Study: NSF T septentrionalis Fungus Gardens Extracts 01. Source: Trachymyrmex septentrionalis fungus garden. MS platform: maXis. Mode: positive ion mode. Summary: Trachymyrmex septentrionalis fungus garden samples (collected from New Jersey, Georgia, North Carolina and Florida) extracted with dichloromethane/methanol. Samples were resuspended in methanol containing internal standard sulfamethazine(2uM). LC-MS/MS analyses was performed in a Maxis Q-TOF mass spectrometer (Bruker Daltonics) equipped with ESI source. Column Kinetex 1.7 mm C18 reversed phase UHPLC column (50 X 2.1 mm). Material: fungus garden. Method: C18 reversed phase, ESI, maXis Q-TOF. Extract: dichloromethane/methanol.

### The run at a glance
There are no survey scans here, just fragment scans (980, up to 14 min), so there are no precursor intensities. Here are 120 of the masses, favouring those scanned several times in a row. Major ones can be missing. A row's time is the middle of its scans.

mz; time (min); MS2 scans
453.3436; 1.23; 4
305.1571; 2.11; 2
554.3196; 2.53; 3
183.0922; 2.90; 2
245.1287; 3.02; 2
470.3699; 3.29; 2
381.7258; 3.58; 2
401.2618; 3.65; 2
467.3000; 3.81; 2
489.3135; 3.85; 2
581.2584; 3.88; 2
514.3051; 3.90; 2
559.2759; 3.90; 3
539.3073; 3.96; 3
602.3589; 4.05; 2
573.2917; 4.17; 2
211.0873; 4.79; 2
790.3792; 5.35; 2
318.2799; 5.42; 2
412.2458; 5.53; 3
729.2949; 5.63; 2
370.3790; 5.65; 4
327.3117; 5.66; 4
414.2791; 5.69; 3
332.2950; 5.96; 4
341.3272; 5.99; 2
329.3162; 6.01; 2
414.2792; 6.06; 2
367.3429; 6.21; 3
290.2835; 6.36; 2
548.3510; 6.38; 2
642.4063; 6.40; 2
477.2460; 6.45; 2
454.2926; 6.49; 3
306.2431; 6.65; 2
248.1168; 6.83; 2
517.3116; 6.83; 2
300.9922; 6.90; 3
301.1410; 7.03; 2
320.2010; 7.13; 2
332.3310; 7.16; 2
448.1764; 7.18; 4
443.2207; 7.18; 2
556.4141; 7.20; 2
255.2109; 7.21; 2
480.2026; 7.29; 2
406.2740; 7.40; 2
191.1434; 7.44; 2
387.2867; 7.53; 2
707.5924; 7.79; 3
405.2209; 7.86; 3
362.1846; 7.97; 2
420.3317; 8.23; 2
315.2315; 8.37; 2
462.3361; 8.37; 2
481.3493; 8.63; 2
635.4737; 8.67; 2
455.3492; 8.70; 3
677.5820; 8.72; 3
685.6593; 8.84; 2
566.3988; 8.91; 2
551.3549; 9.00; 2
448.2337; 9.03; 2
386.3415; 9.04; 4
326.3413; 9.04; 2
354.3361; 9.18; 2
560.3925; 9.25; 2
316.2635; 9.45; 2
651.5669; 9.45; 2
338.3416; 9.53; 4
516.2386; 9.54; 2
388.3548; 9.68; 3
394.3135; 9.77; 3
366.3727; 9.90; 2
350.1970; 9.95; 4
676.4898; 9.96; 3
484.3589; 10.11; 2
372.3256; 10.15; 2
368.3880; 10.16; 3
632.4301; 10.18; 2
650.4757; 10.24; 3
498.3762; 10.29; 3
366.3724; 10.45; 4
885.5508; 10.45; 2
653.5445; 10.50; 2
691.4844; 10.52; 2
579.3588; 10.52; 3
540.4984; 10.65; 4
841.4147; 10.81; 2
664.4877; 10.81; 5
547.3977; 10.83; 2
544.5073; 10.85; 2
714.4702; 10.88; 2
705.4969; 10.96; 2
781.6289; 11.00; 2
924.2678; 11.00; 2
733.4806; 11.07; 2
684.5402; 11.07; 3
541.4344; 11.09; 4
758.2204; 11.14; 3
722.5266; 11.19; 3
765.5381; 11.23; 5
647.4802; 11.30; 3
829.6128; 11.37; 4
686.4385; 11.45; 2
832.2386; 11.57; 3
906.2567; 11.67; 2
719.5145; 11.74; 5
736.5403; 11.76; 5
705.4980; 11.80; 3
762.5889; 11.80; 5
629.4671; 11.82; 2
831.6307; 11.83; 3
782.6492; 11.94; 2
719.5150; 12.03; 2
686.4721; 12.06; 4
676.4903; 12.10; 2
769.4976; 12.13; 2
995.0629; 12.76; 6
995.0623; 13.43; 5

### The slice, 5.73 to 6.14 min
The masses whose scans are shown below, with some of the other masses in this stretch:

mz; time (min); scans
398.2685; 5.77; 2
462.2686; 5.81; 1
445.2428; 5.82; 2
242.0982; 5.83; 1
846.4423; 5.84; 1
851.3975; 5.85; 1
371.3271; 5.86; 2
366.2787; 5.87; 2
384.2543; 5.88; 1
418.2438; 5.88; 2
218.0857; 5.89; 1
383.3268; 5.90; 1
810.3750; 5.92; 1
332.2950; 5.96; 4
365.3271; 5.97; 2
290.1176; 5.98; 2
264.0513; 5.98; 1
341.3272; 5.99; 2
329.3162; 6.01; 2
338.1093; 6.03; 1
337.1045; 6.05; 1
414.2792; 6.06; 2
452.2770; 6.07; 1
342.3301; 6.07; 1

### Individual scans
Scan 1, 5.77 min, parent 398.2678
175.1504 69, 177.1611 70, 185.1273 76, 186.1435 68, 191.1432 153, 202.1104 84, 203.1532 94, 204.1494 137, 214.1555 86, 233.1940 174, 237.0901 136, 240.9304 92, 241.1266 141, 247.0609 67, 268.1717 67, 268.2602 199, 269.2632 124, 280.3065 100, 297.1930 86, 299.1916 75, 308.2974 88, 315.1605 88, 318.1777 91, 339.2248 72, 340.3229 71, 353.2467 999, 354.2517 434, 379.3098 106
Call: Ion formula probably C25H36NO3+.

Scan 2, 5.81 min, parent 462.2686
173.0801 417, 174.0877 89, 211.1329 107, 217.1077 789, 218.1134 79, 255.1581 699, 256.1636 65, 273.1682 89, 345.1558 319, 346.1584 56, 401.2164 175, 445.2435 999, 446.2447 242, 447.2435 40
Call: Likely formula C22H36O9 ([M+NH4]+, ion C22H40NO9+). (p = 0.94).
Peaks:
- 445.2435: C22H37O9+ loss of NH3
- 401.2164: C20H33O8+ loss of C2H7NO
- 273.1682: C14H25O5+ loss of C8H15NO4
- 255.1581: C14H23O4+
- 217.1077: C10H17O5+
- 211.1329: C12H19O3+
- 173.0801: C8H13O4+

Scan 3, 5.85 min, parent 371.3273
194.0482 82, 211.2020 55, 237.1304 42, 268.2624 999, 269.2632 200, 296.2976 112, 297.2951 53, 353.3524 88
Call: Ion formula probably C21H43N2O3+. A better scan would help confirm this. (p = 0.86).
Peaks:
- 268.2624: C17H34NO+ loss of C4H9NO2

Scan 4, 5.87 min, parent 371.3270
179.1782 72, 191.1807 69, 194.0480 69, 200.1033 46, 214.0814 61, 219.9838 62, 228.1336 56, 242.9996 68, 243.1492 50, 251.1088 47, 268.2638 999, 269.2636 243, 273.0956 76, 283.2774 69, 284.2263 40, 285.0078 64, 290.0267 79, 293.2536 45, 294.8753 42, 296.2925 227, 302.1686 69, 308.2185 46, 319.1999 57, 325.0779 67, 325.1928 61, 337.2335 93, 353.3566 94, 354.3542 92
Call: Ion formula probably C21H43N2O3+. (p = 0.59).
Peaks:
- 268.2638: C17H34NO+ loss of C4H9NO2

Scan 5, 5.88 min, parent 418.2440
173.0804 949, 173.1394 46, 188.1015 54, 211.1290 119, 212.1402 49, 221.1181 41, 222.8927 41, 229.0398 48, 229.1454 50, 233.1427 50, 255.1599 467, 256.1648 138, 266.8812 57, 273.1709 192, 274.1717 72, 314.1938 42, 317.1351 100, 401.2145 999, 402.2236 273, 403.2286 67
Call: Ion formula probably C20H36NO8+. A better scan would help confirm this. (p = 0.71).
Peaks:
- 402.2236: C20H34O8+•
- 273.1709: C17H23NO2+•
- 255.1599: C14H23O4+ loss of C6H13NO4
- 221.1181: C13H17O3+
- 173.0804: C8H13O4+

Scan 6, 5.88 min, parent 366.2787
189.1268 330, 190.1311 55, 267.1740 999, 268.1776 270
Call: Ranked ion formulas (unconfirmed): C25H36NO+ 0.17.

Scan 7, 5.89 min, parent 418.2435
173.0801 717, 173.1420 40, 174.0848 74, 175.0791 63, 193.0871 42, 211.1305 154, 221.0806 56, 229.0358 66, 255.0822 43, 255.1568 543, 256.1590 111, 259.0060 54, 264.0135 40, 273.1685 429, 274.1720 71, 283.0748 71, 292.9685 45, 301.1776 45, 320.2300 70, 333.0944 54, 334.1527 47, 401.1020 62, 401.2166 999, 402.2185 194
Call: Ion formula probably C20H36NO8+. A better scan would help confirm this. (p = 0.74).
Peaks:
- 401.2166: C20H33O8+ loss of NH3
- 273.1685: C14H25O5+ loss of C6H11NO3
- 221.0806: C12H13O4+
- 173.0801: C8H13O4+

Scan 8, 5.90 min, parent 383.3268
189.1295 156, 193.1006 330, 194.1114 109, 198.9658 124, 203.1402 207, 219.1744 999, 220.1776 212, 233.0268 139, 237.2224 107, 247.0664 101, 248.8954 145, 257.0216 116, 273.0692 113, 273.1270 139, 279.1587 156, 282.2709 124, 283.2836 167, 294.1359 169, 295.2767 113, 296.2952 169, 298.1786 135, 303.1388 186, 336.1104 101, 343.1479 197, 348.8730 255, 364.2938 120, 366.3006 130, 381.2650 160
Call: Ion formula probably C22H43N2O3+. A better scan would help confirm this. Much of the strong signal is not assigned to this ion.

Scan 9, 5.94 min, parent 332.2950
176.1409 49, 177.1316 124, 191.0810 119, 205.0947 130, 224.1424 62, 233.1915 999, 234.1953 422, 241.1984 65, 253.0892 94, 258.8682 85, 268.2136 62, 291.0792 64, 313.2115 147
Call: Ion formula probably C22H38NO+. A better scan would help confirm this.

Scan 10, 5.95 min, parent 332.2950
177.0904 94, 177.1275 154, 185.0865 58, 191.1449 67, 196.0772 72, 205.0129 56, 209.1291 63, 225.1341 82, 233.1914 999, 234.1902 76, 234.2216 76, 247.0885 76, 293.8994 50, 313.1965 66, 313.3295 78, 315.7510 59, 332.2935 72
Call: Ion formula probably C22H38NO+. A better scan would help confirm this.

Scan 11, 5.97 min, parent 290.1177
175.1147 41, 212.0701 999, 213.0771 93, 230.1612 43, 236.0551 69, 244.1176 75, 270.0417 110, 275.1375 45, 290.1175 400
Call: Precursor loses C6H6 to 212.0701. Ranked ion formulas (unconfirmed): C19H16NO2+ 0.15.

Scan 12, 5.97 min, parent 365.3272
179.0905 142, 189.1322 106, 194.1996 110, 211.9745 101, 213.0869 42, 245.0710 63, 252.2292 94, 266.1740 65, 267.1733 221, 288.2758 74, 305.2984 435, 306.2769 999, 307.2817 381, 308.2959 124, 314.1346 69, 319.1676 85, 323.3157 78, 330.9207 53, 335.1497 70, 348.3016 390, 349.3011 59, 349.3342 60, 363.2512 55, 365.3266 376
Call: Likely formula C21H40N4O ([M+H]+, ion C21H41N4O+). A better scan would help confirm this. (p = 0.79).
Peaks:
- 365.3266: precursor
- 348.3016: C21H38N3O+ loss of NH3
- 323.3157: C19H39N4+ loss of C2H2O
- 308.2959: C20H38NO+ loss of CH3N3
- 306.2769: C18H34N4+•

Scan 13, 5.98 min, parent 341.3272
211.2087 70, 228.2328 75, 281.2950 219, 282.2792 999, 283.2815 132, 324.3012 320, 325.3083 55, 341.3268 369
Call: Likely formula C19H40N4O ([M+H]+, ion C19H41N4O+). (p = 0.95). Class: Carboximidic acids and derivatives.
Peaks:
- 341.3268: precursor
- 324.3012: C19H38N3O+ loss of NH3
- 282.2792: C18H36NO+ loss of CH5N3
- 281.2950: C18H37N2+ loss of CH4N2O
- 228.2328: C14H30NO+ loss of C5H11N3

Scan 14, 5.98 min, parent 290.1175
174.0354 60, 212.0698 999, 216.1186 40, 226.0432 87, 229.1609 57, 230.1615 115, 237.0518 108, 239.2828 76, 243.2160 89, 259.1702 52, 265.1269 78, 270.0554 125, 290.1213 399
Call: Precursor loses C6H6 to 212.0698. Ranked ion formulas (unconfirmed): C16H17FNO3+ 0.09.

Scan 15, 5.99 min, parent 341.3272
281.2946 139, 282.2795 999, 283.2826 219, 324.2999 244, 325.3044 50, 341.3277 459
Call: Likely formula C19H40N4O ([M+H]+, ion C19H41N4O+). (p = 0.96). Class: Carboximidic acids and derivatives.
Peaks:
- 341.3277: precursor
- 324.2999: C19H38N3O+ loss of NH3
- 282.2795: C18H36NO+ loss of CH5N3
- 281.2946: C18H37N2+ loss of CH4N2O

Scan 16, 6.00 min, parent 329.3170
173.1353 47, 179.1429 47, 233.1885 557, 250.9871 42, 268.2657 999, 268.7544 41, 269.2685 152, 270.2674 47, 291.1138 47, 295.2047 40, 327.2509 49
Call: Composition C19H41N2O2+; not identified further. A better scan would help confirm this.

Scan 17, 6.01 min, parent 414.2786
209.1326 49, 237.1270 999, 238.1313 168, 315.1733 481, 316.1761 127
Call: Ranked ion formulas (unconfirmed): C29H36NO+ 0.80; C21H40N3O3S+ 0.14. The first would be C29H35NO as [M+H]+. Assuming C29H36NO+: fragment formulas: 315.1733 C23H23O+, 237.1270 C17H17O+, 209.1326 C16H17+.

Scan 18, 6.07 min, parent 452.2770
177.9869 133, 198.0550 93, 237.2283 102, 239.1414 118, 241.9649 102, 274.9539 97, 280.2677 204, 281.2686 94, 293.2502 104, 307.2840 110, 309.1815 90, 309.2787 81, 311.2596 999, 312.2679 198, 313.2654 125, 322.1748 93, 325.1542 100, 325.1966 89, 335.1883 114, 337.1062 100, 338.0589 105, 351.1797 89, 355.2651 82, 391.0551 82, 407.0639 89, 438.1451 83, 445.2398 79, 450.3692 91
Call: Level 3: LPE 16:1 | C21H42NO7P | [M+H]+.
Peaks:
- 309.2787: C20H37O2+ loss of CH6NO5P
- 309.1815: C14H30O5P+ loss of C7H13NO2
- 239.1414: C10H24O4P+

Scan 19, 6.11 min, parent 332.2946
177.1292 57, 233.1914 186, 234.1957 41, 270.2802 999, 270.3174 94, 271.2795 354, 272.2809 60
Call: Ion formula probably C22H38NO+. A better scan would help confirm this.

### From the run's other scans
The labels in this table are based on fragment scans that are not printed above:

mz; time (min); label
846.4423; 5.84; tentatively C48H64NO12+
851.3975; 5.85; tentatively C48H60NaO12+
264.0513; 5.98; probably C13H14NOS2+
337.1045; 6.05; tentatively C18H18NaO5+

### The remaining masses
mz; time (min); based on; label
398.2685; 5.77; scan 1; tentatively C25H36NO3+
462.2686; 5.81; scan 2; probably C22H36O9 [M+NH4]+
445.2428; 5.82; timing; probably [M+H]+ of the molecule that gives 462.2686 (C22H36O9)
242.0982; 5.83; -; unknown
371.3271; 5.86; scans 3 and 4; tentatively C21H43N2O3+
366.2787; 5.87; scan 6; unknown
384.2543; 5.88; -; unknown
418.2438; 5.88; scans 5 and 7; tentatively C20H36NO8+
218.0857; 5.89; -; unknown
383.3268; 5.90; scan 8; tentatively C22H43N2O3+ (the spectrum may be mixed)
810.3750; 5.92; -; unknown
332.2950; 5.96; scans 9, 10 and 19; tentatively C22H38NO+
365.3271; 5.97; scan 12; probably C21H40N4O [M+H]+
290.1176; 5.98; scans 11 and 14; unknown
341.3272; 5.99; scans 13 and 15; probably C19H40N4O [M+H]+
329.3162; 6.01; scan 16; probably C19H41N2O2+
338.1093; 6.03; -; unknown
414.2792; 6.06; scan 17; unknown
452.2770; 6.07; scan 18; LPE 16:1, C21H42NO7P [M+H]+
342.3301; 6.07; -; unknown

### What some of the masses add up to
- At 5.81 min, 2 masses probably come from one molecule, C22H36O9: 462.2686 [M+NH4]+ and 445.2428 [M+H]+.